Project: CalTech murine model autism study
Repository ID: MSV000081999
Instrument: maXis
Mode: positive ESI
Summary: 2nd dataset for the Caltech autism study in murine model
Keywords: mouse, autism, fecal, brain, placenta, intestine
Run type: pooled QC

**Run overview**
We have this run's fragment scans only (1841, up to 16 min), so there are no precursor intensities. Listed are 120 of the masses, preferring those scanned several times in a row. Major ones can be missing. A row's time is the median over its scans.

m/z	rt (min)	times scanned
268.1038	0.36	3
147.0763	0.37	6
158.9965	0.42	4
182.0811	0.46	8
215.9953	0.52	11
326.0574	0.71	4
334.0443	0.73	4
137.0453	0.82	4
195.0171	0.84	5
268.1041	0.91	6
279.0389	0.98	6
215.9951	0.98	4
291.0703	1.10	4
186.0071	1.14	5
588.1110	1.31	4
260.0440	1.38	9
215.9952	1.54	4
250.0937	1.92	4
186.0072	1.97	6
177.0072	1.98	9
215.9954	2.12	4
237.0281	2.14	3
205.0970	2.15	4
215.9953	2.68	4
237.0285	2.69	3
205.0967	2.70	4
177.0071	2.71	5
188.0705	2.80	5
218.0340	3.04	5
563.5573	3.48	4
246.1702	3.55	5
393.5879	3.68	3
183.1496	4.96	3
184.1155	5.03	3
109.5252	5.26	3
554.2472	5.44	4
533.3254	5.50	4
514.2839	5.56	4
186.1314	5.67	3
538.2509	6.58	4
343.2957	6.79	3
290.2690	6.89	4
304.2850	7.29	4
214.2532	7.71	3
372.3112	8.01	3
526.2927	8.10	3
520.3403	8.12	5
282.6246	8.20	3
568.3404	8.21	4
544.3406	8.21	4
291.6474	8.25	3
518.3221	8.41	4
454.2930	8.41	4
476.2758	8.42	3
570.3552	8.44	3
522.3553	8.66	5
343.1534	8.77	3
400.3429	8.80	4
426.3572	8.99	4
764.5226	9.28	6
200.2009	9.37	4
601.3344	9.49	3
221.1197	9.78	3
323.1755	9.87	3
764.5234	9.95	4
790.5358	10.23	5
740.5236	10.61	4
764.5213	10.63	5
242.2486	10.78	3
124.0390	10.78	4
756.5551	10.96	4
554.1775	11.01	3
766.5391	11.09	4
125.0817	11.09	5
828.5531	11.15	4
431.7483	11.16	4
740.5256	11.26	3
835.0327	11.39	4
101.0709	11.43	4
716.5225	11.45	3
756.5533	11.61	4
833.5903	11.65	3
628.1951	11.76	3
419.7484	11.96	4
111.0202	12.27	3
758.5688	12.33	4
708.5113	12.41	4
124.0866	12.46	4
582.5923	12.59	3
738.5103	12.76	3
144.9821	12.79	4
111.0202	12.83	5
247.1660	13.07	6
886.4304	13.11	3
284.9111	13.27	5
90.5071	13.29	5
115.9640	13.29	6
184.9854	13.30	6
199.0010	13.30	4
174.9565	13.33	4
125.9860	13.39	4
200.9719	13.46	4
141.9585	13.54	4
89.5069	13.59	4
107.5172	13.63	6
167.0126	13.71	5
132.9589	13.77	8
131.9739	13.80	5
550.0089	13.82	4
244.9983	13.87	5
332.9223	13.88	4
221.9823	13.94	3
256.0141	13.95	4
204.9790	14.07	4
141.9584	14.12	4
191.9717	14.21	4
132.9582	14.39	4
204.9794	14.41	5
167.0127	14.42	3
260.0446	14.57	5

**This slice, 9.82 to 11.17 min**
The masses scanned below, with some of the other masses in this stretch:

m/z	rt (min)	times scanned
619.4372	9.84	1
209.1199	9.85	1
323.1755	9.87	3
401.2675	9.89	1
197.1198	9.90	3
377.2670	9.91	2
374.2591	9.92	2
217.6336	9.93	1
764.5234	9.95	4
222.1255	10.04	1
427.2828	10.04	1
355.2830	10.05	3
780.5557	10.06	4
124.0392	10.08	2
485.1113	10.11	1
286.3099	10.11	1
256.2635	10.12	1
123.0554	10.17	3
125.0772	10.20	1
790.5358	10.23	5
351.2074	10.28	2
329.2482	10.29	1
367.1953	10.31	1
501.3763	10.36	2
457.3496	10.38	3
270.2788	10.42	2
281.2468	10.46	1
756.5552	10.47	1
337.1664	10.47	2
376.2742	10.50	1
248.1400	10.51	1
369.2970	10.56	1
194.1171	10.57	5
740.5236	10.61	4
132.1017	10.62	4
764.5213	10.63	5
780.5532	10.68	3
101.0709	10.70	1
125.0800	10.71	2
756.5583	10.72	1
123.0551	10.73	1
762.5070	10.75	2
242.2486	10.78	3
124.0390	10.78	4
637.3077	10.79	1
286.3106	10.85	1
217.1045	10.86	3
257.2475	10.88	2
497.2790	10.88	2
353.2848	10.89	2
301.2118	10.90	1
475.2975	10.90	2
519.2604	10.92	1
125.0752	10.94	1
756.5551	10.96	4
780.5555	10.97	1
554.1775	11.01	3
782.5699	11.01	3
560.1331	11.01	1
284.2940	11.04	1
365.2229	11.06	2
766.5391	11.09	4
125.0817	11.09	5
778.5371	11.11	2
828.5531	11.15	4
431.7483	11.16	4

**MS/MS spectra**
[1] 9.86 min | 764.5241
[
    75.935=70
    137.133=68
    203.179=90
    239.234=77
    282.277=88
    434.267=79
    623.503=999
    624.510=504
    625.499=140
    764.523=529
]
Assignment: [M+H]+ of PE 38:6, C43H74NO8P (rule-based lipid annotation). Only the total of carbons and double bonds is known.
Peak assignments: 137.133 C10H17+ | 203.179 C15H23+ | 282.277 C18H36NO+ | 434.267 C21H41NO6P+ | 623.503 C41H67O4+ | 624.510 C37H71NO4P+ | 764.523 C43H75NO8P+ (precursor)

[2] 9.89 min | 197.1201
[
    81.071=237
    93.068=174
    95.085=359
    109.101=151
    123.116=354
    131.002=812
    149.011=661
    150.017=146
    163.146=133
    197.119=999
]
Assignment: Unknown.

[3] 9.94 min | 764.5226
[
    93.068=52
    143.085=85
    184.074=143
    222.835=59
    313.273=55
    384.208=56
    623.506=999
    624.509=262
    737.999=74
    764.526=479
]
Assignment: Composition C43H75NO8P+; not identified further. Estimated probability 0.98. Likely class: Glycerophospholipids.
Peak assignments: 143.085 C11H11+ | 313.273 C19H37O3+ | 623.506 C41H67O4+ | 764.526 C43H75NO8P+ (precursor)

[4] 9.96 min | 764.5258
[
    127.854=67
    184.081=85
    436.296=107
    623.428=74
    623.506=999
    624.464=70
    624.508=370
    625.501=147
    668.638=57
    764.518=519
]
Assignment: PE 38:6, C43H74NO8P, [M+H]+; phosphatidylethanolamine by its class-specific fragments. Only the total of carbons and double bonds is known.
Peak assignments: 436.296 C25H43NO3P+ | 623.506 C41H67O4+ | 764.518 C43H75NO8P+ (precursor)

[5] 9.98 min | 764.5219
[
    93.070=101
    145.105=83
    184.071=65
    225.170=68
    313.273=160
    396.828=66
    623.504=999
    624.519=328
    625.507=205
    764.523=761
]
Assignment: Ion formula probably C43H75NO8P+. Estimated probability 0.87. Likely class: Glycerophospholipids.
Peak assignments: 93.070 C7H9+ | 313.273 C19H37O3+ | 623.504 C41H67O4+ | 764.523 C43H75NO8P+ (precursor)

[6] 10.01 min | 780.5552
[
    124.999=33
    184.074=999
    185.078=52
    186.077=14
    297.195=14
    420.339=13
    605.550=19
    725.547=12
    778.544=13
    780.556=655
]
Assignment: phosphatidylcholine; PC 36:5; C44H78NO8P; [M+H]+. Only the total of carbons and double bonds is known.
Peak assignments: 184.074 C5H15NO4P+ | 780.556 C44H79NO8P+ (precursor)

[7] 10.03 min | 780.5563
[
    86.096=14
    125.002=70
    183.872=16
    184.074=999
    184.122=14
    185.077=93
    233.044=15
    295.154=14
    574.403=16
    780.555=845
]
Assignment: Lipid: PC 36:5 (C44H78NO8P, [M+H]+). Sum composition; the individual chains are not resolved.

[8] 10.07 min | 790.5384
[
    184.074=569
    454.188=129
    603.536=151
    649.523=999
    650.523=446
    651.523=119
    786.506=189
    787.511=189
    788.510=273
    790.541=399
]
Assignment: Composition C45H77NO8P+; not identified further. Estimated probability 0.93. Likely class: Glycerophospholipids.
Peak assignments: 184.074 C5H15NO4P+ | 603.536 C39H71O4+ | 649.523 C43H69O4+ | 650.523 C39H73NO4P+ | 790.541 C45H77NO8P+ (precursor)

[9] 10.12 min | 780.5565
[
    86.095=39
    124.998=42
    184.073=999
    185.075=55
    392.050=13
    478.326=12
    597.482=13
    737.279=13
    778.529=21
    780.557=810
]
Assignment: phosphatidylcholine; PC 36:5; C44H78NO8P; [M+H]+.
Peak assignments: 124.998 C2H6O4P+ | 184.073 C5H15NO4P+ | 780.557 C44H79NO8P+ (precursor)

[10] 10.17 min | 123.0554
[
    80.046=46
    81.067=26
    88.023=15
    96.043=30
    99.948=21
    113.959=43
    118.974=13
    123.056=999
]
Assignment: Ion formula probably C6H7N2O+.

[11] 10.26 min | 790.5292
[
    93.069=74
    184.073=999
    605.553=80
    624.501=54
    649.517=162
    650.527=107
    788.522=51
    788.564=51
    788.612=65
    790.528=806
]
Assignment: Ion formula probably C41H77NO11P+. A better scan would help confirm this. Estimated probability 0.85.
Peak assignments: 93.069 C7H9+ | 184.073 C5H15NO4P+ | 605.553 C39H73O4+ | 649.517 C36H74O7P+ | 650.527 C39H73NO4P+ | 790.528 C41H77NO11P+ (precursor)

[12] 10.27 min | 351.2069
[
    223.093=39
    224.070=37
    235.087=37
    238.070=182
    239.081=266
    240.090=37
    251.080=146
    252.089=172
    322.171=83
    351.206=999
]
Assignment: Likely formula C22H26N2O2 ([M+H]+, ion C22H27N2O2+). Estimated probability 0.83. Likely class: Anthracenes.
Candidates for C22H26N2O2 [M+H]+, with the chance of each: 1,4-Bis(butylamino)anthracene-9,10-dione, CCCCNc1ccc(NCCCC)c2c1C(=O)c1ccccc1C2=O: 15% | 1,5-bis(butylamino)anthracene-9,10-dione, CCCCNc1cccc2c1C(=O)c1cccc(NCCCC)c1C2=O: 8% | 1-amino-4-(octylamino)anthracene-9,10-dione, CCCCCCCCNc1ccc(N)c2c1C(=O)c1ccccc1C2=O: 6% | 1,8-bis(butylamino)anthracene-9,10-dione, CCCCNc1cccc2c1C(=O)c1c(NCCCC)cccc1C2=O: 3% | something else: 68%
Peak assignments: 224.070 C14H10NO2+ | 235.087 C15H11N2O+ | 239.081 C14H11N2O2+ | 251.080 C15H11N2O2+ | 351.206 C22H27N2O2+ (precursor)

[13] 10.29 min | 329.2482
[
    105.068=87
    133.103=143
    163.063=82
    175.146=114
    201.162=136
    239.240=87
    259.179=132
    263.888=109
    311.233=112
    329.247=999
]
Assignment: Ion formula probably C22H33O2+.

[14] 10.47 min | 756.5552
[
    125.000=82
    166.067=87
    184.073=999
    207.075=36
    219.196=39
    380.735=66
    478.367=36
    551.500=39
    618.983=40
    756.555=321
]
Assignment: Probably PC 34:3, C42H78NO8P, as [M+H]+. Estimated probability 0.75.
Peak assignments: 125.000 C2H6O4P+ | 184.073 C5H15NO4P+ | 756.555 C42H79NO8P+ (precursor)

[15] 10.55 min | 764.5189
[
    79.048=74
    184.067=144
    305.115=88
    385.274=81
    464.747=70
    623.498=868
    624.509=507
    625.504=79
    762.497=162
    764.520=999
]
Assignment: Ion formula probably C43H75NO8P+.

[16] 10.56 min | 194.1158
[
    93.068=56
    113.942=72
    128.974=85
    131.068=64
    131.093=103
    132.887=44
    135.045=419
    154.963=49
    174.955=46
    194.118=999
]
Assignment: Likely formula C11H15NO2 ([M+H]+, ion C11H16NO2+). A better scan would help confirm this. Estimated probability 0.80.
Peak assignments: 135.045 C8H7O2+ (loss of C3H9N) | 194.118 C11H16NO2+ (precursor)

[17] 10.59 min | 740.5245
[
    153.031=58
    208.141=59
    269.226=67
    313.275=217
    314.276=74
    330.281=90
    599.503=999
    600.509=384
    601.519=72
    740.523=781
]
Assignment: Fragments are those of a phosphatidylethanolamine. Mass fits PE 36:4, C41H74NO8P, as [M+H]+.
Peak assignments: 153.031 C4H10O4P+ | 269.226 C20H29+ | 313.275 C19H37O3+ | 330.281 C22H36NO+ | 599.503 C39H67O4+ | 601.519 C39H69O4+ | 740.523 C41H75NO8P+ (precursor)

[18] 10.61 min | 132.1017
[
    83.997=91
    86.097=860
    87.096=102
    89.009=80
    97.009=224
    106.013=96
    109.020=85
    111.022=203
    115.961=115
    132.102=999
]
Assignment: Tentatively Leucine, CC(C)CC(N)C(=O)O or a related isomer (C6H13NO2, [M+H]+). Estimated probability 0.54. Likely class: Carboxylic acids and derivatives. A better scan would help confirm this.
Peak assignments: 86.097 C5H12N+ (loss of CH2O2) | 132.102 C6H14NO2+ (precursor)

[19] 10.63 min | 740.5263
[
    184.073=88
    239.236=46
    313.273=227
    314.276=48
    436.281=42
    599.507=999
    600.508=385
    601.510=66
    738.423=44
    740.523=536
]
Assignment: Composition C41H75NO8P+; not identified further. Estimated probability 1.00. Likely class: Glycerophospholipids.
Peak assignments: 184.073 C5H15NO4P+ | 239.236 C16H31O+ | 313.273 C19H37O3+ | 436.281 C21H43NO6P+ | 599.507 C39H67O4+ | 740.523 C41H75NO8P+ (precursor)

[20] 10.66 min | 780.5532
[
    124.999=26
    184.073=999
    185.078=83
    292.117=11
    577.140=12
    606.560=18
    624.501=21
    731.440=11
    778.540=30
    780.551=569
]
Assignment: phosphatidylcholine; PC 36:5; C44H78NO8P; [M+H]+.
Peak assignments: 184.073 C5H15NO4P+ | 780.551 C44H79NO8P+ (precursor)

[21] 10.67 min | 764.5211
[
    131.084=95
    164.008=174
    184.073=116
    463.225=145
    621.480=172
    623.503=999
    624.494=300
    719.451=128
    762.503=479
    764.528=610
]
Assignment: Level 4: C43H75NO8P+.
Peak assignments: 184.073 C5H15NO4P+ | 463.225 C25H36O6P+ | 623.503 C41H67O4+ | 764.528 C43H75NO8P+ (precursor)

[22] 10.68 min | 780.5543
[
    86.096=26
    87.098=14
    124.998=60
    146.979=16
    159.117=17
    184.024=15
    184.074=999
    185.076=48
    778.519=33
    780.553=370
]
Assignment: Lipid: PC 36:5 (C44H78NO8P, [M+H]+).
Peak assignments: 184.074 C5H15NO4P+ | 780.553 C44H79NO8P+ (precursor)

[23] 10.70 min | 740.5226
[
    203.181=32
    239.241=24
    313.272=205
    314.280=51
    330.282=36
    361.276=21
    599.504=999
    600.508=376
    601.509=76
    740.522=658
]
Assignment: [M+H]+ of PE 36:4, C41H74NO8P (rule-based lipid annotation). Sum composition; the individual chains are not resolved.
Peak assignments: 313.272 C19H37O3+ | 599.504 C39H67O4+ | 740.522 C41H75NO8P+ (precursor)

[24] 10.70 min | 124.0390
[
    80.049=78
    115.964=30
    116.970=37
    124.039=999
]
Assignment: [M+H]+ of C6H5NO2; best candidate, uncertain: nicotinic acid, O=C(O)c1cccnc1. Estimated probability 0.59. Likely class: Pyridines and derivatives.
Candidates for C6H5NO2 [M+H]+, with the chance of each: nicotinic acid, O=C(O)c1cccnc1: 59% | Isonicotinic acid, O=C(O)c1ccncc1: 13% | Picolinic acid, O=C(O)c1ccccn1: 3% | something else: 25%
Peak assignments: 80.049 C5H6N+ (loss of CO2) | 124.039 C6H6NO2+ (precursor)

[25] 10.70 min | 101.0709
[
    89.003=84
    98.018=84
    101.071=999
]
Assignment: Ion formula probably C4H9N2O+. A better scan would help confirm this.

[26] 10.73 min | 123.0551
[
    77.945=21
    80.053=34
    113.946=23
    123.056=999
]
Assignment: Likely formula C6H6N2O ([M+H]+, ion C6H7N2O+).

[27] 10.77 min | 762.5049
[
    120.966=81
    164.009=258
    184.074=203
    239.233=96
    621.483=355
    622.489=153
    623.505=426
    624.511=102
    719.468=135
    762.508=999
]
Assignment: Composition C41H74NNaO8P+; not identified further. Estimated probability 0.92. Likely class: Glycerophospholipids.
Peak assignments: 164.009 C2H8NNaO4P+ | 621.483 C39H66NaO4+ | 762.508 C41H74NNaO8P+ (precursor)

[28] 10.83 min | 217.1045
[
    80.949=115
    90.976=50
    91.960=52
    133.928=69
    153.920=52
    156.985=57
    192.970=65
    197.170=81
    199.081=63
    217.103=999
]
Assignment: Likely inorganic or metal-containing ion. A better scan would help confirm this. Estimated probability 0.78.

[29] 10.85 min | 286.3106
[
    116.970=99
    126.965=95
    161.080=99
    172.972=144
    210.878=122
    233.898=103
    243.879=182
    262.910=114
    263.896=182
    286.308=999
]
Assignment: Ion formula probably C18H40NO+. A better scan would help confirm this.

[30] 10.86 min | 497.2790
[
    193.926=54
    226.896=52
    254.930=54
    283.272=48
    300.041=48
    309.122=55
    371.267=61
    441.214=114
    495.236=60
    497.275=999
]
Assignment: Composition C28H43NaO4P+; not identified further. Another ion of the same compound would help confirm this.

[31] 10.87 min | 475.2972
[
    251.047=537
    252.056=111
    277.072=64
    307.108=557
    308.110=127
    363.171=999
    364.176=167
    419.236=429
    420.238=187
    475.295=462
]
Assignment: Likely formula C28H43O4P ([M+H]+, ion C28H44O4P+). Estimated probability 0.85. Likely class: Organic phosphoric acids and derivatives.
Peak assignments: 307.108 C16H20O4P+ | 363.171 C20H28O4P+ | 419.236 C24H36O4P+ (loss of C4H8) | 475.295 C28H44O4P+ (precursor)

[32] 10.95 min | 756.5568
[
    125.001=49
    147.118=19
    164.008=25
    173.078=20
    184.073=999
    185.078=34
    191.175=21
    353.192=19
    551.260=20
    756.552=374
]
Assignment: Lipid: PC 34:3 (C42H78NO8P, [M+H]+).
Peak assignments: 125.001 C2H6O4P+ | 184.073 C5H15NO4P+ | 756.552 C42H79NO8P+ (precursor)

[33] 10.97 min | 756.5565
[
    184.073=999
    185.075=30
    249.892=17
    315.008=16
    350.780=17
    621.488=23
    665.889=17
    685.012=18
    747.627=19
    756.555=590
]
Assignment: Lipid: PC 34:3 (C42H78NO8P, [M+H]+).
Peak assignments: 184.073 C5H15NO4P+ | 756.555 C42H79NO8P+ (precursor)

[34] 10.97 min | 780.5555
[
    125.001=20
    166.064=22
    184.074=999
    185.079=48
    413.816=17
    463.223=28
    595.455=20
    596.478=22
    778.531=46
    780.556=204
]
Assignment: phosphatidylcholine; PC 36:5; C44H78NO8P; [M+H]+. Only the total of carbons and double bonds is known.

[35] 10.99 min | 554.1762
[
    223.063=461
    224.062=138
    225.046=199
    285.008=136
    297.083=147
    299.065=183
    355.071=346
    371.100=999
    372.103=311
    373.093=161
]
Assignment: Likely siloxane background ion. Estimated probability 0.95.

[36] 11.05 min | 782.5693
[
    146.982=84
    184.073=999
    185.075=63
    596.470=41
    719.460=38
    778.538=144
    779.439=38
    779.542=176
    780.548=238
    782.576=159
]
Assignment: Composition C42H82NNaO8P+; not identified further. Estimated probability 0.95. Likely class: Glycerophospholipids. A better scan would help confirm this.
Peak assignments: 146.982 C2H5NaO4P+

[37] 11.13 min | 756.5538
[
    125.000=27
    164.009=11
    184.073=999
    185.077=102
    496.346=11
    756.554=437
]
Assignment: PC 34:3, C42H78NO8P, [M+H]+; phosphatidylcholine by its class-specific fragments.
Peak assignments: 184.073 C5H15NO4P+ | 756.554 C42H79NO8P+ (precursor)

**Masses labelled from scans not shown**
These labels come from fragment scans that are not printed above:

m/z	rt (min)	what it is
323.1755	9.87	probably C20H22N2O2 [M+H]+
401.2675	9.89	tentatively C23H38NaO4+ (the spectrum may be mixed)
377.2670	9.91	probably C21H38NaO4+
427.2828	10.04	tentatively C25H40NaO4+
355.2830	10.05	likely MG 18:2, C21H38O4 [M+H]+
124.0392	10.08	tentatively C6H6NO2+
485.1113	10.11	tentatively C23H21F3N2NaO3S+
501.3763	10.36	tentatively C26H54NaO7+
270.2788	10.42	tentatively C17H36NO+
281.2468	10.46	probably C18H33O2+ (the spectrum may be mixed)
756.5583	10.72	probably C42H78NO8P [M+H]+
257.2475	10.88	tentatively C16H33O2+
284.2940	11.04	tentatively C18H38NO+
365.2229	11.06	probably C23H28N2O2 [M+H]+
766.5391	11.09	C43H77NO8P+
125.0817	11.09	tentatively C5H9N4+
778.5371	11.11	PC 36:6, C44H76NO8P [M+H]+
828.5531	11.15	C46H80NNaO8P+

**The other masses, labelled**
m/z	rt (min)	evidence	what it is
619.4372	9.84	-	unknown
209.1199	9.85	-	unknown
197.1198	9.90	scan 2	unknown
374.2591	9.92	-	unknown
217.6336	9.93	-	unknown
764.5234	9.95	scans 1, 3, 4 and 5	PE 38:6, C43H74NO8P [M+H]+
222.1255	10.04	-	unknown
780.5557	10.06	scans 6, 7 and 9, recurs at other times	PC 36:5, C44H78NO8P [M+H]+ (perhaps background, or a peak's tail)
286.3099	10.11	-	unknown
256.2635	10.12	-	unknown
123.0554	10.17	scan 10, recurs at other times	tentatively C6H7N2O+ (perhaps background, or a peak's tail)
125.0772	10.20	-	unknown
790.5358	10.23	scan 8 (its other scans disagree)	C45H77NO8P+
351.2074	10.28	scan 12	probably C22H26N2O2 [M+H]+
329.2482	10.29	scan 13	tentatively C22H33O2+
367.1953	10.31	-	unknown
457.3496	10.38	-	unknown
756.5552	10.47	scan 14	likely PC 34:3, C42H78NO8P [M+H]+
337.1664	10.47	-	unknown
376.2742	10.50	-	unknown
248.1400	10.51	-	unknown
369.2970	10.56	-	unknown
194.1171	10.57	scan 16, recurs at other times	probably C11H15NO2 [M+H]+ (perhaps background, or a peak's tail)
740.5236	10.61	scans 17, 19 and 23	PE 36:4, C41H74NO8P [M+H]+
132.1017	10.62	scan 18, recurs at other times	tentatively Leucine or an isomer, C6H13NO2 [M+H]+ (perhaps background, or a peak's tail)
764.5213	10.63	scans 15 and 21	tentatively C43H75NO8P+
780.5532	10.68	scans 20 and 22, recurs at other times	PC 36:5, C44H78NO8P [M+H]+ (perhaps background, or a peak's tail)
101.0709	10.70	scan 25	tentatively C4H9N2O+
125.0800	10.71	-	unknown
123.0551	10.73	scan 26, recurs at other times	probably C6H6N2O [M+H]+ (perhaps background, or a peak's tail)
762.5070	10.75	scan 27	C41H74NNaO8P+
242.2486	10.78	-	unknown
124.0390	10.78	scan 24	tentatively nicotinic acid, C6H5NO2 [M+H]+
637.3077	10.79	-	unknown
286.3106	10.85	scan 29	tentatively C18H40NO+
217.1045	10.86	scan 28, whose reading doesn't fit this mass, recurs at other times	unknown (perhaps background, or a peak's tail)
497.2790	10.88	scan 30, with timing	probably [M+Na]+ of the molecule that gives 475.2975 (C28H43O4P)
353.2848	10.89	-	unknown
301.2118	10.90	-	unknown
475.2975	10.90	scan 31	probably C28H43O4P [M+H]+
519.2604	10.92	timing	probably [M+2Na-H]+ of the molecule that gives 475.2975 (C28H43O4P)
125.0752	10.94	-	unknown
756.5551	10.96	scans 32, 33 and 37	PC 34:3, C42H78NO8P [M+H]+
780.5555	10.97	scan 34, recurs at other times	PC 36:5, C44H78NO8P [M+H]+ (perhaps background, or a peak's tail)
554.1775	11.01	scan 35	probably a siloxane background ion
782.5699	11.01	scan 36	probably C42H82NNaO8P+
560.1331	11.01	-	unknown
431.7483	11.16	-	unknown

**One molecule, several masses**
- At 10.90 min, 3 masses probably come from one molecule, C28H43O4P: 475.2975 [M+H]+, 497.2790 [M+Na]+ and 519.2604 [M+2Na-H]+.